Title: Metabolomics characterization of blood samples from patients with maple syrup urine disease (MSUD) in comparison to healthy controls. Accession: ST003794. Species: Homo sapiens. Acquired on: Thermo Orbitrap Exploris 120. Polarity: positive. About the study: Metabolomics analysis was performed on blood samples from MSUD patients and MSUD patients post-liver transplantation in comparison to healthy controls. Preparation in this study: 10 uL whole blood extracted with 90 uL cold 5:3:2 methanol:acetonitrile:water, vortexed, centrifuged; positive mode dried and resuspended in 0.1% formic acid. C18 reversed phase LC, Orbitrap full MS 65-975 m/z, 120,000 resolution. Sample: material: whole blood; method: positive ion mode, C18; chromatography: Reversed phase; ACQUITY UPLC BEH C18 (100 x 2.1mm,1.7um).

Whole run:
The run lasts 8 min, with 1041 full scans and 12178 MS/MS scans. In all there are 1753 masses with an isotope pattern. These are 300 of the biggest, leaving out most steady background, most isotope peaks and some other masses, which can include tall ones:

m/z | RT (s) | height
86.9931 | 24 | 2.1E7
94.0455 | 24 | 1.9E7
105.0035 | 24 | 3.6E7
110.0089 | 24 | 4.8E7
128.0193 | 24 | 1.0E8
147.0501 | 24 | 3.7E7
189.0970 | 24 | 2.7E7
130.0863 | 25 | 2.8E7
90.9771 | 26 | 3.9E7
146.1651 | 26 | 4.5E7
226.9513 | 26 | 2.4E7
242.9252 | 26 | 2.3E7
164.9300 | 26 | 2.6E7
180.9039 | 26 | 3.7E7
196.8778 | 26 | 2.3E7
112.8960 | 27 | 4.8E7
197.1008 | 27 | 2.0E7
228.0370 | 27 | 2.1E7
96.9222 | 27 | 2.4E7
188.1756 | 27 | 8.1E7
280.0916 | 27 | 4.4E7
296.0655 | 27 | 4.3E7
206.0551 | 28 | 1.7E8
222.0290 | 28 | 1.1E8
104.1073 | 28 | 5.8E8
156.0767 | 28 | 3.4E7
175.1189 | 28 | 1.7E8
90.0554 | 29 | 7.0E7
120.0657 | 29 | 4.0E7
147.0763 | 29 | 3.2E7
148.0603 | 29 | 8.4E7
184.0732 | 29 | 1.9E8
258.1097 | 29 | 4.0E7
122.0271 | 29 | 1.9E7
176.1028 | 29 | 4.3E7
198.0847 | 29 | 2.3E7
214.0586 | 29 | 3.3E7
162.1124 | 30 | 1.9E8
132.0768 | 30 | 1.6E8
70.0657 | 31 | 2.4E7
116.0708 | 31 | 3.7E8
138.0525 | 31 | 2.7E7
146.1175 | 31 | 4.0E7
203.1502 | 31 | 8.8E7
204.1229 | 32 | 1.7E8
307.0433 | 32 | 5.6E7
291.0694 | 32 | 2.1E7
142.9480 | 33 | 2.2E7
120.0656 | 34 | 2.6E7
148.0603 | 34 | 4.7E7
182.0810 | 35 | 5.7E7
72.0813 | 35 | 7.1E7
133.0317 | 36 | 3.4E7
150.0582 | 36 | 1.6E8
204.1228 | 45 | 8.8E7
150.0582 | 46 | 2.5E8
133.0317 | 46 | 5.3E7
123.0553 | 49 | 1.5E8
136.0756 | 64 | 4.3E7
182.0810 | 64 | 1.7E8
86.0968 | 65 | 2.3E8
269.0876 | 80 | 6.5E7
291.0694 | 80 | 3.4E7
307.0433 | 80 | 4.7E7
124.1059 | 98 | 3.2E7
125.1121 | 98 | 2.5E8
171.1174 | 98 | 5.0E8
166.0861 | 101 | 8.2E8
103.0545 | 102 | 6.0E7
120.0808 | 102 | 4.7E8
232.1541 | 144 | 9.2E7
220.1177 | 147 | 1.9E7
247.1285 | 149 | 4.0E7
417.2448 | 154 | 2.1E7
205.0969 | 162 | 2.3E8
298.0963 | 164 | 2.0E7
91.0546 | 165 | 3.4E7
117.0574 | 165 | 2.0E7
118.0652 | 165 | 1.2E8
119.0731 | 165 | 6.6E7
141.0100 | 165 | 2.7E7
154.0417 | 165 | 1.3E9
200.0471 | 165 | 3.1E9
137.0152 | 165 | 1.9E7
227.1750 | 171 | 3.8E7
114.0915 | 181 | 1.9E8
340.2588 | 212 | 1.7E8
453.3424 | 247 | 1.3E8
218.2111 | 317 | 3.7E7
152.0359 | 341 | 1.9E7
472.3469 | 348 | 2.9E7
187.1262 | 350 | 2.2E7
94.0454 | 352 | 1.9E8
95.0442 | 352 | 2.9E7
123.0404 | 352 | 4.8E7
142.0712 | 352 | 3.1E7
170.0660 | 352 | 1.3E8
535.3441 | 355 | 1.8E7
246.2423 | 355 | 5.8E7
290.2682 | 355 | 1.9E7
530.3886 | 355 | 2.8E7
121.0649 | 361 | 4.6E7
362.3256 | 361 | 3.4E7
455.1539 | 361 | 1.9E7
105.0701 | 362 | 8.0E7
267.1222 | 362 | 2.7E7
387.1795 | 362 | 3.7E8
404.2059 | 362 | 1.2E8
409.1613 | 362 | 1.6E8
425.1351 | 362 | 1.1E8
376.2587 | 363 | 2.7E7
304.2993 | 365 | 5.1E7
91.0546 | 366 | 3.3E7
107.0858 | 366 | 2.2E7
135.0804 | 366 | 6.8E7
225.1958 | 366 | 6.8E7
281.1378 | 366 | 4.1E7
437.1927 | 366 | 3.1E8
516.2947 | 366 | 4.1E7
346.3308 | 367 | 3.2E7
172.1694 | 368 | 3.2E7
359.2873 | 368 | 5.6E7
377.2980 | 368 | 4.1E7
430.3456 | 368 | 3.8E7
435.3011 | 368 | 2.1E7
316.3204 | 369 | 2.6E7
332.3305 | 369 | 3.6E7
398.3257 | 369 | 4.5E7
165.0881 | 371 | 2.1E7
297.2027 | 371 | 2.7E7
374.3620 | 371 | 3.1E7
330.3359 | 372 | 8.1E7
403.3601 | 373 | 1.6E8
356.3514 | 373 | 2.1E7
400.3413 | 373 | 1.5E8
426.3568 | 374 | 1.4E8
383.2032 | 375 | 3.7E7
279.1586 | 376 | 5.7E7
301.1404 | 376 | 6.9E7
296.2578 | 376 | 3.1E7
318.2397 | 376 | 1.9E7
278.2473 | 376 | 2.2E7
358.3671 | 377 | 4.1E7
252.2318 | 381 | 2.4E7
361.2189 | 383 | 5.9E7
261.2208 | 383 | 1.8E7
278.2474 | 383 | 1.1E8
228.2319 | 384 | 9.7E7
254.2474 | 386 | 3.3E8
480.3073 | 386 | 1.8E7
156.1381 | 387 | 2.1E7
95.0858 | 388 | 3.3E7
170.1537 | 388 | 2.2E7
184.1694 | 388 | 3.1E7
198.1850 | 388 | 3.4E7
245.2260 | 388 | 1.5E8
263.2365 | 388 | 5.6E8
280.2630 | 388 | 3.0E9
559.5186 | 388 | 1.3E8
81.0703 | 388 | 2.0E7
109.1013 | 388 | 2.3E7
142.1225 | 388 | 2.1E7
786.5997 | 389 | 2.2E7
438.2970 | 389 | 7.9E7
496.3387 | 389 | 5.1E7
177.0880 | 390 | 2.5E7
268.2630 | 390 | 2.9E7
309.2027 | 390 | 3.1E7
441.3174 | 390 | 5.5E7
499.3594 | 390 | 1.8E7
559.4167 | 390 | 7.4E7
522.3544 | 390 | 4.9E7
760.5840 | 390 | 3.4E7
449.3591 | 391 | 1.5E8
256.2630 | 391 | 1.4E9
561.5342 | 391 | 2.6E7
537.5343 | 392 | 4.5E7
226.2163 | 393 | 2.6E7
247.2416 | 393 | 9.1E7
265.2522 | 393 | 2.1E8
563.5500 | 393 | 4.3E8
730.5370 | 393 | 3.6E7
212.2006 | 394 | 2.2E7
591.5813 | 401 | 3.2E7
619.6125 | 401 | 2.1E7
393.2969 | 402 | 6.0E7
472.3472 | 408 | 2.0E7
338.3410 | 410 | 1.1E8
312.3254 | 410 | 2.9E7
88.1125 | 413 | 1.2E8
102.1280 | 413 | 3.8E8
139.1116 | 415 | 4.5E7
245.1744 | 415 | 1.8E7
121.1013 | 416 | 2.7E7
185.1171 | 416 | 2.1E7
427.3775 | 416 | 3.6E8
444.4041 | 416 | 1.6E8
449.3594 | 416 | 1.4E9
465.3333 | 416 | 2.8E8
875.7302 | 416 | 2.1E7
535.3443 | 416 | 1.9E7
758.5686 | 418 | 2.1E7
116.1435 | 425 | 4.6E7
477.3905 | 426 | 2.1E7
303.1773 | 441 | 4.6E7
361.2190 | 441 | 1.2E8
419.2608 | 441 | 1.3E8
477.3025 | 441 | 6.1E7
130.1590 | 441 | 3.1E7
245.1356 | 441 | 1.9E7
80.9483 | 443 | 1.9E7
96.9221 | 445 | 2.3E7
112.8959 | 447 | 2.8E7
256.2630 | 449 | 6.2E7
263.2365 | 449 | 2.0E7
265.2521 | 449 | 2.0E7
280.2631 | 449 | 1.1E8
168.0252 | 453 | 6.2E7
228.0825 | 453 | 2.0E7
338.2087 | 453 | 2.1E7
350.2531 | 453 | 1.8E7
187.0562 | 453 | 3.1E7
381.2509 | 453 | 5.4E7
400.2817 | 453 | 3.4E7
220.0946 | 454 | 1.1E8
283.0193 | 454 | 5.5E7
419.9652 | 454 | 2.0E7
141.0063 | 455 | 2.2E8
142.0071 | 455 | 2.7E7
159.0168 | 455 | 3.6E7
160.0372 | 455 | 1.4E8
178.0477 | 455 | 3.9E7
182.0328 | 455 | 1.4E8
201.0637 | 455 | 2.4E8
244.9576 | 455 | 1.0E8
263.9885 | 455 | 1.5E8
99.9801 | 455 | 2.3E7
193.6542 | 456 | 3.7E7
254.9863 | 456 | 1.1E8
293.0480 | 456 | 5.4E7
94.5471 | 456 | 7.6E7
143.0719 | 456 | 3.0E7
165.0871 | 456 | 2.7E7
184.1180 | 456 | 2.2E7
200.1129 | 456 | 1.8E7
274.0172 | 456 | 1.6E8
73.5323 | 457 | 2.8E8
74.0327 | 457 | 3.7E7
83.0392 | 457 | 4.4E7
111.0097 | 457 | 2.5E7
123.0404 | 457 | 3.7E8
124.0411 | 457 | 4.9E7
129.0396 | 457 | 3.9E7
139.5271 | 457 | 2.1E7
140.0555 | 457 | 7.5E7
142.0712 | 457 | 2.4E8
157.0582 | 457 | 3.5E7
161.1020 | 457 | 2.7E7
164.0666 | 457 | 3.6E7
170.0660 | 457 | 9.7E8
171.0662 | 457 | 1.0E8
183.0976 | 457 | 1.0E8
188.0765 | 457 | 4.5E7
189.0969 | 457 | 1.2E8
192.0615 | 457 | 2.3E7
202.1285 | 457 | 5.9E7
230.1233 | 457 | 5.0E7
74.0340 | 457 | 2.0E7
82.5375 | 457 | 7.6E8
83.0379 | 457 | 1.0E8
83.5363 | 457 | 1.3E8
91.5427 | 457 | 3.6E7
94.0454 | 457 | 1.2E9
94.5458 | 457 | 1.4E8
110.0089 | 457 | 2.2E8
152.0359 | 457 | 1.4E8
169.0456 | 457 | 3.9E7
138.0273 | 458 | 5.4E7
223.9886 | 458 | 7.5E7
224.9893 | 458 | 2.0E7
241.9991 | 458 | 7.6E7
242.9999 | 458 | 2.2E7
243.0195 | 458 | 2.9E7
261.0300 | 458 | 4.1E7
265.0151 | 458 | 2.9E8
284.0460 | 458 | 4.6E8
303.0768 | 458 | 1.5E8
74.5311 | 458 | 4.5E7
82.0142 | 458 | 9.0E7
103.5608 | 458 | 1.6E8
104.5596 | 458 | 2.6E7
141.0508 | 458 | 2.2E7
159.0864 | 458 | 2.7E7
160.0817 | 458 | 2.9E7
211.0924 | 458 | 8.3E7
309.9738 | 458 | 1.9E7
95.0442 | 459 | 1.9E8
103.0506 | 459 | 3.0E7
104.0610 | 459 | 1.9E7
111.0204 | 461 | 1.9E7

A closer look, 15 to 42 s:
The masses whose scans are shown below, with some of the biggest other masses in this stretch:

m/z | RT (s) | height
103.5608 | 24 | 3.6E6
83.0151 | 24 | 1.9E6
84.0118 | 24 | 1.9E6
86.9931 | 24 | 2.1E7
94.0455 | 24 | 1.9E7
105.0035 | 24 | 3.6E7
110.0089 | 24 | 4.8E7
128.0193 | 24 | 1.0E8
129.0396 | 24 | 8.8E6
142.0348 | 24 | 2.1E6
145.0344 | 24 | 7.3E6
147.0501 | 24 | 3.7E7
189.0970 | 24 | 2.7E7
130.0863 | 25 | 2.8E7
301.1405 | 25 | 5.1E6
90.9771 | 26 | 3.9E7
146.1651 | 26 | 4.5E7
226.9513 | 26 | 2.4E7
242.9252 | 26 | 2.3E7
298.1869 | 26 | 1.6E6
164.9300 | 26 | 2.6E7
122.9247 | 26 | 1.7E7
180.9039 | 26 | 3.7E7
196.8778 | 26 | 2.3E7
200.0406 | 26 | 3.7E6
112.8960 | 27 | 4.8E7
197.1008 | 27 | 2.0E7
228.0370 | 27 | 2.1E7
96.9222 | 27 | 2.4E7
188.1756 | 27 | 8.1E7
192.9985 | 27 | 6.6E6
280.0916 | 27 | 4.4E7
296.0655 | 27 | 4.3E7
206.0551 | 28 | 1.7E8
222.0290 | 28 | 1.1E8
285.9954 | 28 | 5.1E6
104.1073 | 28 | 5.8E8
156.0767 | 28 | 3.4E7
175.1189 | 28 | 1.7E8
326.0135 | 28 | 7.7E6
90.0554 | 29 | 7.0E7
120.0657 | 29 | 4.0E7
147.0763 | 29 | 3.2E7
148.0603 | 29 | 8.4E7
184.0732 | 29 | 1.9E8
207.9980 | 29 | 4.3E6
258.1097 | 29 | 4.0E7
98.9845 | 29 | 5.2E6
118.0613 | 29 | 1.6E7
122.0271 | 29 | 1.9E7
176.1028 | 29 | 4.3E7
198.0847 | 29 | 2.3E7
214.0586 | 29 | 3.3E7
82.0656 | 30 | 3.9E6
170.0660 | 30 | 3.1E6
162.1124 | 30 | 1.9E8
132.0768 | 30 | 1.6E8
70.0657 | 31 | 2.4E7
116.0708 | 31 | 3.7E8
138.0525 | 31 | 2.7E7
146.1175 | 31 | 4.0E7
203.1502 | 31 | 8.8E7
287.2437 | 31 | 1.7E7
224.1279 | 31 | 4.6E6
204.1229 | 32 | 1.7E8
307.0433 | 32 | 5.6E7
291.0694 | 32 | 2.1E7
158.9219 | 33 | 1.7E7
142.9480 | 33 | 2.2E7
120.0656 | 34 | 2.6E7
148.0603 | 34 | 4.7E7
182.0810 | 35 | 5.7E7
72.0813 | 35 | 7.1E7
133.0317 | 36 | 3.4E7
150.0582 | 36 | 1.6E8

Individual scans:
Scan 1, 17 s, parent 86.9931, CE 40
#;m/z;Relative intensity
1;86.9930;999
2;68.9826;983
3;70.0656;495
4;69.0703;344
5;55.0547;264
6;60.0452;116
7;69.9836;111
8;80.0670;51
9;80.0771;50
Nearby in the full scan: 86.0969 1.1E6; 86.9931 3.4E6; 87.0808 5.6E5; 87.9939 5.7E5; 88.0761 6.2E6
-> Precursor loses H2O to 68.9826. Formula: undetermined. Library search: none.

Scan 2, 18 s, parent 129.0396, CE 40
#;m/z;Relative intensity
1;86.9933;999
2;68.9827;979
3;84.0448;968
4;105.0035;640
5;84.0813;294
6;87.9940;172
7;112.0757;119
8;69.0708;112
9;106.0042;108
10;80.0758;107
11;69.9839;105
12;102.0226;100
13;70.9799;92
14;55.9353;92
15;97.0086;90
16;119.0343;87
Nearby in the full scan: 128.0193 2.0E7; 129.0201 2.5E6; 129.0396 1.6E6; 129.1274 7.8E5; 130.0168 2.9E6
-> Likely magnesium adduct ion: MgC4H9O3+. The spectrum may be mixed.

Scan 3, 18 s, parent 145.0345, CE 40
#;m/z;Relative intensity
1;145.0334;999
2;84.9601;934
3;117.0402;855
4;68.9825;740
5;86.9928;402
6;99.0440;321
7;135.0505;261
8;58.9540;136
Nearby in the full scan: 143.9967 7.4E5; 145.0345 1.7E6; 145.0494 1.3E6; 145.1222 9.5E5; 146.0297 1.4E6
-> Precursor loses CO to 117.0402. Formula: undetermined. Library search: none. The spectrum may be mixed.

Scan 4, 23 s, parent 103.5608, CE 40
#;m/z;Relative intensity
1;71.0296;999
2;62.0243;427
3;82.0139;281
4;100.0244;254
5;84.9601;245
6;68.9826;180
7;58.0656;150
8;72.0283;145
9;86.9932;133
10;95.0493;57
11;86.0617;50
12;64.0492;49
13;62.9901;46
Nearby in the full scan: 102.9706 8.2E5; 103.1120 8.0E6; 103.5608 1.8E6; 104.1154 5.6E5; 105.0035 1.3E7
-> Formula: undetermined. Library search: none. The spectrum may be mixed.

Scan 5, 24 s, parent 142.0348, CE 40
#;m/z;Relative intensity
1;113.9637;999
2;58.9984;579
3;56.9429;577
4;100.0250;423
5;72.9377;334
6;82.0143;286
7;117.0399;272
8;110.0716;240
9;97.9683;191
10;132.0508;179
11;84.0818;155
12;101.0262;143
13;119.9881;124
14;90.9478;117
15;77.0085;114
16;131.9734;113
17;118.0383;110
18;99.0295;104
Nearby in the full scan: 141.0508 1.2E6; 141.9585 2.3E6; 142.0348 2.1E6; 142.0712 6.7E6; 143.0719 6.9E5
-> Precursor loses C2H2O to 100.0250. Formula: undetermined. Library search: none. The spectrum may be mixed.

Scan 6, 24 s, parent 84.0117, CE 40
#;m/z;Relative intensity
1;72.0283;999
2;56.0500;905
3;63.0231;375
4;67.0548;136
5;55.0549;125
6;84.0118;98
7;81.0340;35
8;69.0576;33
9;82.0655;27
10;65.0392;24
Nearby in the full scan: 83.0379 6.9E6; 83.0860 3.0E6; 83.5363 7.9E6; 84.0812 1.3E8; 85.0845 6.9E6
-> Formula: undetermined. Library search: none. The spectrum may be mixed.

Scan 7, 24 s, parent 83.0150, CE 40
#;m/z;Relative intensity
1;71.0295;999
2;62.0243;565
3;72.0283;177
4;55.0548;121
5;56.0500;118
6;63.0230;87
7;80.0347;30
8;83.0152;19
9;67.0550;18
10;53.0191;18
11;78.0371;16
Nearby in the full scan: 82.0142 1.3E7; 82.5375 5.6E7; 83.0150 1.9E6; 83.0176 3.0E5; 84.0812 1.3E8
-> Formula: undetermined. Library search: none. The spectrum may be mixed.

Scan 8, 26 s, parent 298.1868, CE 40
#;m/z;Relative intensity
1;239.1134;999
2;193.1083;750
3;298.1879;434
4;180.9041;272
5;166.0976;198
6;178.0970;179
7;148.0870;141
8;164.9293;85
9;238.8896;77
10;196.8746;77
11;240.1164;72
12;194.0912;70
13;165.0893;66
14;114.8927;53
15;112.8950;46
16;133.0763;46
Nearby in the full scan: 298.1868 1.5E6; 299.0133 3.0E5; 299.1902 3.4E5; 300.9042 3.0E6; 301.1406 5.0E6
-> Best ion formula, uncertain: C13H24N5O3+.
Ranked candidates for C13H24N5O3 [M]+: 0.26 Diphthamide, C[N+](C)(C)C(CCc1nc(CC(N)C(=O)O)c[nH]1)C(N)=O | 0.74 none of these
Peak assignments: 298.1879 C13H24N5O3+ precursor | 239.1134 C10H15N4O3+ | 193.1083 C9H13N4O+ | 178.0970 C9H12N3O+ | 166.0976 C8H12N3O+ | 148.0870 C8H10N3+ | 133.0763 C8H9N2+

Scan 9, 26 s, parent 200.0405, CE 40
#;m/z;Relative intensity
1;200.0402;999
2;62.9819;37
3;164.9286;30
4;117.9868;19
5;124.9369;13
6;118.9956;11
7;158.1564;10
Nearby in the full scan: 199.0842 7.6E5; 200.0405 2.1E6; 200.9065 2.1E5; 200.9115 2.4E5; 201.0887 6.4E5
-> Likely inorganic or metal-containing ion.

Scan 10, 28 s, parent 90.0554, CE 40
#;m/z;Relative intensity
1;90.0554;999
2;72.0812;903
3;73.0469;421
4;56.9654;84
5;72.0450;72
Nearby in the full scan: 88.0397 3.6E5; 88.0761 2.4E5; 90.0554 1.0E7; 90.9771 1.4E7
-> Ion formula C3H8NO2+; adduct and structure open.

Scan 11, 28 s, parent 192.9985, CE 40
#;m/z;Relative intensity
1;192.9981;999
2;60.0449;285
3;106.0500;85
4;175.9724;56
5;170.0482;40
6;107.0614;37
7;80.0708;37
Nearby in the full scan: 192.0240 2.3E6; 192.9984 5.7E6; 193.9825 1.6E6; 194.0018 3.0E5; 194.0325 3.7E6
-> Best ion formula, uncertain: C4H7KN2NaO3+. This ion alone may not settle the call.
Peak assignments: 192.9981 C4H7KN2NaO3+ precursor | 175.9724 C4H4KNNaO3+ | 60.0449 C2H6NO+

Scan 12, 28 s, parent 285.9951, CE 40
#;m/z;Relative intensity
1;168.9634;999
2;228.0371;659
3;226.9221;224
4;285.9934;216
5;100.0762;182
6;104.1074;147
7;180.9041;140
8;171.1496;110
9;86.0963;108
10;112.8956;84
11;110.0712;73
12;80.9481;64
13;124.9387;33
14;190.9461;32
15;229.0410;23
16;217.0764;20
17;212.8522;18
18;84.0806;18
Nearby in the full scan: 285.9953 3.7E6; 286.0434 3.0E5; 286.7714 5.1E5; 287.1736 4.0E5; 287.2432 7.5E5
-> Precursor loses C3H9N to 226.9221. Formula: undetermined. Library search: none.

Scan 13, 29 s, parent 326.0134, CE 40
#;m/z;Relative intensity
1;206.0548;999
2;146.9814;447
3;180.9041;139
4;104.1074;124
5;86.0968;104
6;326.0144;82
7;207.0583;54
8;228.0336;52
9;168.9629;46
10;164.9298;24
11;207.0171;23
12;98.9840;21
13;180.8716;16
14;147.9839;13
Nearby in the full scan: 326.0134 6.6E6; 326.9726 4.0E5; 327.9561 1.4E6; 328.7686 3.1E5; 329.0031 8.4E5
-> By mass alone: 104.1074 C5H14NO+, 86.0968 C5H12N+. Formula: undetermined. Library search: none.

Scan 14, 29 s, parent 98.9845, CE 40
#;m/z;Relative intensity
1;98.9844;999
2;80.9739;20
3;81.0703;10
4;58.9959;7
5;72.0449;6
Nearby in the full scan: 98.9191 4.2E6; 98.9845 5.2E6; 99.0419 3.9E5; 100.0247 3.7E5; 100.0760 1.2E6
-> Ion formula H4O4P+; adduct and structure open. Possibly formed in the source.

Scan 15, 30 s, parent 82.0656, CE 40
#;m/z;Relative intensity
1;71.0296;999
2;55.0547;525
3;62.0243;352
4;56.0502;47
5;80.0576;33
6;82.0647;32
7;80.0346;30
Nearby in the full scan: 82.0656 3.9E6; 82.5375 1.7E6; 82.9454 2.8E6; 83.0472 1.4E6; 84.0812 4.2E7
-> Precursor loses HCN to 55.0547. By mass alone: 55.0547 C4H7+. Formula: undetermined. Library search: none.

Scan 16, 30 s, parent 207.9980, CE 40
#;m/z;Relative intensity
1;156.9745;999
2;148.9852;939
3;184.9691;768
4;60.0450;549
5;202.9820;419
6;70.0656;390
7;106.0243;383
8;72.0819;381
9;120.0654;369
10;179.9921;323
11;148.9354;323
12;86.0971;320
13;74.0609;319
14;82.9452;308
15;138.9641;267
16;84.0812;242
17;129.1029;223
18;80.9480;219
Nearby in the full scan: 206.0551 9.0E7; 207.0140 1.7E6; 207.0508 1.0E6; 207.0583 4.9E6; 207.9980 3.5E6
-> Formula: undetermined. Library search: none.

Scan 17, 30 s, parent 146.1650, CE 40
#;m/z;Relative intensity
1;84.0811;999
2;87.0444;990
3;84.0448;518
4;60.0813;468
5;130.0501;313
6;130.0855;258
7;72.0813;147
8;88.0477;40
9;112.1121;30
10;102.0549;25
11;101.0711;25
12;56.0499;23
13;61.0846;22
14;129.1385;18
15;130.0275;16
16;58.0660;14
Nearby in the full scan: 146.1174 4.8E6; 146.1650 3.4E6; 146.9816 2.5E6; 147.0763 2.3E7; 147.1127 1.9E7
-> Ion formula C7H20N3+; adduct and structure open. Much of the strong signal is not assigned to this ion. The spectrum may be mixed.

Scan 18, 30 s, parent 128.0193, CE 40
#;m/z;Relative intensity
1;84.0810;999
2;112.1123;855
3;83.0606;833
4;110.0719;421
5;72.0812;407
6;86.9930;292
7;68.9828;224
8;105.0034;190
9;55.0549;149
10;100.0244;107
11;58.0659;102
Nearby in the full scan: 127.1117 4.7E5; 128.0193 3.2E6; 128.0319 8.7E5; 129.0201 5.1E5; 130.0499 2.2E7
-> Precursor loses CO to 100.0244. Formula: undetermined. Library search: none.

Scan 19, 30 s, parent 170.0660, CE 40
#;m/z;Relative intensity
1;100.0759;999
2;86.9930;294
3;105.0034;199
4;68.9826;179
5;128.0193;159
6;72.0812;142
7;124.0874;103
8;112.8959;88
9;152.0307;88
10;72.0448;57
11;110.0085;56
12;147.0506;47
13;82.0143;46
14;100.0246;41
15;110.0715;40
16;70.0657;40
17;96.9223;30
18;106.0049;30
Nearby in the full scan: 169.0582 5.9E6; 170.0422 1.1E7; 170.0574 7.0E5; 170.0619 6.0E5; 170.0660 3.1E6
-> Likely magnesium adduct ion: MgC6H12NO3+. The spectrum may be mixed.

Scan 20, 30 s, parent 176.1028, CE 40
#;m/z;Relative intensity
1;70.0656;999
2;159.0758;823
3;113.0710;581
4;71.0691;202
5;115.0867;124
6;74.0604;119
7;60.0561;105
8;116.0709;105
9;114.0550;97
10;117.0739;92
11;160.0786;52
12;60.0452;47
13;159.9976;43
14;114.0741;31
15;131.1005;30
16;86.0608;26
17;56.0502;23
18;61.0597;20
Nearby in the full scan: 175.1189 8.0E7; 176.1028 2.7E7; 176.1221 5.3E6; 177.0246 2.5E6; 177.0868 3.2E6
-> Putatively Citrulline (C6H13N3O3, [M+H]+): NC(=O)NCCCC(N)C(=O)O Regioisomers cannot be ruled out by MS2.
Peak assignments: 159.0758 C6H11N2O3+ | 116.0709 C5H10NO2+ from *CCCC(N)C(=O)O | 115.0867 C5H11N2O+ | 114.0550 C5H8NO2+ | 113.0710 C5H9N2O+ | 86.0608 C4H8NO+ | 70.0656 C4H8N+

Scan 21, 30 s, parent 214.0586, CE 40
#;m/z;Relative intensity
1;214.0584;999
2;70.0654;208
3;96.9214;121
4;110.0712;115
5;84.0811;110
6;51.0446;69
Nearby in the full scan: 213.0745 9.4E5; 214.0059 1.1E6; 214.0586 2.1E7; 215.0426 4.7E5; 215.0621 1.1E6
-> Comes out with scan 20, and together they fit one molecule, C6H13N3O3, as [M+H]+ there and [M+K]+ here. [M+K]+ of C6H13N3O3, probably Citrulline, NC(=O)NCCCC(N)C(=O)O. This ion alone may not settle the call.
Peak assignments: 214.0584 C6H13KN3O3+ precursor | 110.0712 C5H8N3+ | 84.0811 C5H10N+ | 70.0654 C4H8N+

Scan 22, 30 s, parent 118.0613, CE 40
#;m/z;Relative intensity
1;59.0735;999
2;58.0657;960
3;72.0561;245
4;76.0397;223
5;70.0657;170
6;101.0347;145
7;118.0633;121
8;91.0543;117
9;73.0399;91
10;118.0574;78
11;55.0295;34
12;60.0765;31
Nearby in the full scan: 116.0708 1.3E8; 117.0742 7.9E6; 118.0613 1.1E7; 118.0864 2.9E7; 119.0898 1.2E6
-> Ion C3H8N3O2+, likely [M+H]+ of C3H7N3O2; structure open. The spectrum may be mixed.

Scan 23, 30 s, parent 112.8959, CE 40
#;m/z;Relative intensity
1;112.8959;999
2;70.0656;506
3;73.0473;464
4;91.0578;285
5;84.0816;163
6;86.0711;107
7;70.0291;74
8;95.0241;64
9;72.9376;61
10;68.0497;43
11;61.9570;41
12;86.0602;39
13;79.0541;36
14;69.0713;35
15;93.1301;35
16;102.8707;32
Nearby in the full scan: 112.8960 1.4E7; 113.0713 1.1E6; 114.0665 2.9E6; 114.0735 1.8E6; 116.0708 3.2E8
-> Formula: undetermined. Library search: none.

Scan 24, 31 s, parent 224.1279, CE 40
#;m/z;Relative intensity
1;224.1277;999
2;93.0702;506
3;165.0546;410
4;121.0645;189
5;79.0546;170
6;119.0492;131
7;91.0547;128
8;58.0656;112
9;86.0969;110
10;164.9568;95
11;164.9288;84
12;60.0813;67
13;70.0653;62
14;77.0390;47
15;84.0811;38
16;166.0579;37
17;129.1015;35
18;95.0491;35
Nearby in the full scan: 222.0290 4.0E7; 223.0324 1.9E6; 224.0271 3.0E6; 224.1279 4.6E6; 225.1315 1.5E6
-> Precursor loses C3H9N to 165.0546. By mass alone: 121.0645 C8H9O+, 95.0491 C6H7O+, 93.0702 C7H9+, 91.0547 C7H7+, 86.0969 C5H12N+, 84.0811 C5H10N+, 79.0546 C6H7+, 77.0390 C6H5+, 70.0653 C4H8N+, 60.0813 C3H10N+, 58.0656 C3H8N+. Formula: undetermined. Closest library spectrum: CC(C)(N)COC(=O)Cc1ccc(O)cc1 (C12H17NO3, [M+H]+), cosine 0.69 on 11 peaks; too weak to name it. The spectrum may be mixed.

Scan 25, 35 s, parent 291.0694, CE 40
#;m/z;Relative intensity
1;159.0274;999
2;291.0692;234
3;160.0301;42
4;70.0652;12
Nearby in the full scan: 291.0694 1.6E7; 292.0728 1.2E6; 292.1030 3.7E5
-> [M+Na]+ of C10H12N4O5, probably Inosine, O=c1nc[nH]c2c1ncn2C1OC(CO)C(O)C1O.
Ranked candidates for C10H12N4O5 [M+Na]+: 0.74 Inosine, O=c1nc[nH]c2c1ncn2C1OC(CO)C(O)C1O | 0.04 Allopurinol riboside, OCC1OC(n2ncc3c(O)ncnc32)C(O)C1O | 0.22 none of these
Peak assignments: 291.0692 C10H12N4NaO5+ precursor | 159.0274 C5H4N4NaO+

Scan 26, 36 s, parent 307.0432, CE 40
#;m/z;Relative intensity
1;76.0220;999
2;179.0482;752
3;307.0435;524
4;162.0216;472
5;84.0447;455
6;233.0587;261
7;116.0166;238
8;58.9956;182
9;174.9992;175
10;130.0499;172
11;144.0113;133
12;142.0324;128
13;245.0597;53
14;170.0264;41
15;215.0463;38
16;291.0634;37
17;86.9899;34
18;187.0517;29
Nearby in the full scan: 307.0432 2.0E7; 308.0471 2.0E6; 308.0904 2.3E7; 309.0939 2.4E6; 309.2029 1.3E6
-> Appears at about the same time as scan 25, and the two masses fit one molecule, C10H12N4O5, as [M+Na]+ there and [M+K]+ here. That would make the ion C10H12KN4O5+.

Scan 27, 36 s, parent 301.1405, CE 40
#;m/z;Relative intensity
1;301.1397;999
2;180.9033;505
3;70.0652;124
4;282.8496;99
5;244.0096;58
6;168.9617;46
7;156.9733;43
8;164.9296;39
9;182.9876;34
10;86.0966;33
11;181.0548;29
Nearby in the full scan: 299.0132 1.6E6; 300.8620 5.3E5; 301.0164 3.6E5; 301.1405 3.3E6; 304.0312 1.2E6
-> By mass alone: 86.0966 C5H12N+, 70.0652 C4H8N+. Formula: undetermined. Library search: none.

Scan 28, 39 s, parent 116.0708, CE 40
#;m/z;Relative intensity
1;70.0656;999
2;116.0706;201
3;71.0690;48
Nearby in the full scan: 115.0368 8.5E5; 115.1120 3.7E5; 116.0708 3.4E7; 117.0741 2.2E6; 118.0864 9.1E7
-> Ion formula C5H10NO2+; adduct and structure open. Class: Carboxylic acids and derivatives. Possibly formed in the source.
Peak assignments: 116.0706 C5H10NO2+ precursor | 70.0656 C4H8N+

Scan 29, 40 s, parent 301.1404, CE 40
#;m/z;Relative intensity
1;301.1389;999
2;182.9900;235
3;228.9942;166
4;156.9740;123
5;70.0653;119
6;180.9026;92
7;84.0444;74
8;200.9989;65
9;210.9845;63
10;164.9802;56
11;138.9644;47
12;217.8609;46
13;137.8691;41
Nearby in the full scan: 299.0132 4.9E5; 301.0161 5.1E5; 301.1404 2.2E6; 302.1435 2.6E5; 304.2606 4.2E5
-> By mass alone: 84.0444 C4H6NO+, 70.0653 C4H8N+. Formula: undetermined. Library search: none.

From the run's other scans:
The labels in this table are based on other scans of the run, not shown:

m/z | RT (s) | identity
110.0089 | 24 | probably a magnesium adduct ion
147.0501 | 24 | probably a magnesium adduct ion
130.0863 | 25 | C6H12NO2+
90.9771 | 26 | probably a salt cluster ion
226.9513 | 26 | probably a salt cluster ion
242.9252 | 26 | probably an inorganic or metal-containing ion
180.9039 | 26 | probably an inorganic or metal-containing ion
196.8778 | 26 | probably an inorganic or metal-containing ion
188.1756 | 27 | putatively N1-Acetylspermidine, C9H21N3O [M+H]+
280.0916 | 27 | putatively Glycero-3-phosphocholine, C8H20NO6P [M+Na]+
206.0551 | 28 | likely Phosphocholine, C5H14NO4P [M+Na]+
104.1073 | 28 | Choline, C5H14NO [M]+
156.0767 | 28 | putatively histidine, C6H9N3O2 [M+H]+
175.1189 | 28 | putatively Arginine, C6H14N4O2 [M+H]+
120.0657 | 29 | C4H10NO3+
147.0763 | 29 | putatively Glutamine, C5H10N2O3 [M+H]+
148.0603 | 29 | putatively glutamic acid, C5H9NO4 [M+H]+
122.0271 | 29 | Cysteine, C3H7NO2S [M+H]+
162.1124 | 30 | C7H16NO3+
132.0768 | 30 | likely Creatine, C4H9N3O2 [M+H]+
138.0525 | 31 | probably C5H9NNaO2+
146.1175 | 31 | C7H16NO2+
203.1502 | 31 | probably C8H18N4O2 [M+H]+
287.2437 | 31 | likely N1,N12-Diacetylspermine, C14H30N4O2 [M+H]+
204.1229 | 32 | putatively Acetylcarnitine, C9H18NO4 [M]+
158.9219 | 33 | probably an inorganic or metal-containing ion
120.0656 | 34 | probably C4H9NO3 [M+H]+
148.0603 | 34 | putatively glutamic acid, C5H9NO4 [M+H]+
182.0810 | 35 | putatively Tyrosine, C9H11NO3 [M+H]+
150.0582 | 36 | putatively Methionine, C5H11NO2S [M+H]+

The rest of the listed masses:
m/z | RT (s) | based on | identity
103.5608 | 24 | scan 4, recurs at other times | unassigned (perhaps background, or a peak's tail)
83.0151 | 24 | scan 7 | unassigned
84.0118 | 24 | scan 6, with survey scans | probably an isotope peak of 82.0143
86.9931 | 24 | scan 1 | unassigned
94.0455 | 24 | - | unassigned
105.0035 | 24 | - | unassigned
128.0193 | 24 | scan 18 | unassigned
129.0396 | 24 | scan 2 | probably a magnesium adduct ion
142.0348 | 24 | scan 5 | unassigned
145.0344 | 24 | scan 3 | unassigned
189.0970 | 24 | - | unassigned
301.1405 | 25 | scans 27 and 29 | unassigned
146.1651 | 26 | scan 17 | probably C7H20N3+ (the spectrum may be mixed)
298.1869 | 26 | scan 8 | tentatively C13H24N5O3+
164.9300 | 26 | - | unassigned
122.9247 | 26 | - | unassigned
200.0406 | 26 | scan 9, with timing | probably [M+2Na-H]+ of the molecule that gives 156.0767 (putatively histidine)
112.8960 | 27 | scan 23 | unassigned
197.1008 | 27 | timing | probably [M+Na]+ of the molecule that gives 175.1189 (putatively Arginine)
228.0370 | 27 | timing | probably [M+2Na-H]+ of the molecule that gives 206.0551 (likely Phosphocholine)
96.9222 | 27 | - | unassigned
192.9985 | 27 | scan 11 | tentatively C4H7KN2NaO3+
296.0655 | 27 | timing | probably [M+K]+ of the molecule that gives 280.0916 (putatively Glycero-3-phosphocholine)
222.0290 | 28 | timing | probably [M+K]+ of the molecule that gives 206.0551 (likely Phosphocholine)
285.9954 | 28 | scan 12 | unassigned
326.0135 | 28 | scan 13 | unassigned
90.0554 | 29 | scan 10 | probably C3H8NO2+
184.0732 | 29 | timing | probably [M+H]+ of the molecule that gives 206.0551 (likely Phosphocholine)
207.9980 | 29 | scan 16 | unassigned
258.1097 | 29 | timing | probably [M+H]+ of the molecule that gives 280.0916 (putatively Glycero-3-phosphocholine)
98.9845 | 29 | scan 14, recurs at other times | probably H4O4P+ (perhaps background, or a peak's tail)
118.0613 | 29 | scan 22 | probably C3H7N3O2 [M+H]+ (the spectrum may be mixed)
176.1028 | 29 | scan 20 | putatively Citrulline, C6H13N3O3 [M+H]+
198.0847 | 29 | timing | probably [M+Na]+ of the molecule that gives 176.1028 (putatively Citrulline)
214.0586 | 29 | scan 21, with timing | probably [M+K]+ of the molecule that gives 176.1028 (putatively Citrulline)
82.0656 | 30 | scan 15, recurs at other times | unassigned (perhaps background, or a peak's tail)
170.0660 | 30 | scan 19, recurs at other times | probably a magnesium adduct ion (perhaps background, or a peak's tail)
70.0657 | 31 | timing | probably an in-source fragment of the molecule that gives 176.1028 (putatively Citrulline)
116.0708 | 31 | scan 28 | C5H10NO2+
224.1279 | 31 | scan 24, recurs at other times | unassigned (perhaps background, or a peak's tail)
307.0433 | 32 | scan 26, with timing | probably [M+K]+ of the molecule that gives 291.0694 (likely Inosine)
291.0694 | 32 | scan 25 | likely Inosine, C10H12N4O5 [M+Na]+
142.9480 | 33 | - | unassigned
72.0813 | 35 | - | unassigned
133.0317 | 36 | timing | probably [M+H-NH3]+ of the molecule that gives 150.0582 (putatively Methionine)

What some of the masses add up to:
- At 27 s, 3 masses probably come from one molecule, putatively Glycero-3-phosphocholine (C8H20NO6P): 280.0916 [M+Na]+, 258.1097 [M+H]+ and 296.0655 [M+K]+.
- At 28 s, 4 masses probably come from one molecule, likely Phosphocholine (C5H14NO4P): 206.0551 [M+Na]+, 184.0732 [M+H]+, 222.0290 [M+K]+ and 228.0370 [M+2Na-H]+.
- At 28 s, 2 masses probably come from one molecule, putatively Arginine (C6H14N4O2): 175.1189 [M+H]+ and 197.1008 [M+Na]+.
- At 28 s, 2 masses probably come from one molecule, putatively histidine (C6H9N3O2): 156.0767 [M+H]+ and 200.0406 [M+2Na-H]+.
- At 29 s, 4 masses probably come from one molecule, putatively Citrulline (C6H13N3O3): 176.1028 [M+H]+, 198.0847 [M+Na]+, 214.0586 [M+K]+ and 70.0657 fragment.
- At 32 s, 2 masses probably come from one molecule, likely Inosine (C10H12N4O5): 291.0694 [M+Na]+ and 307.0433 [M+K]+.
- At 36 s, 2 masses probably come from one molecule, putatively Methionine (C5H11NO2S): 150.0582 [M+H]+ and 133.0317 [M+H-NH3]+.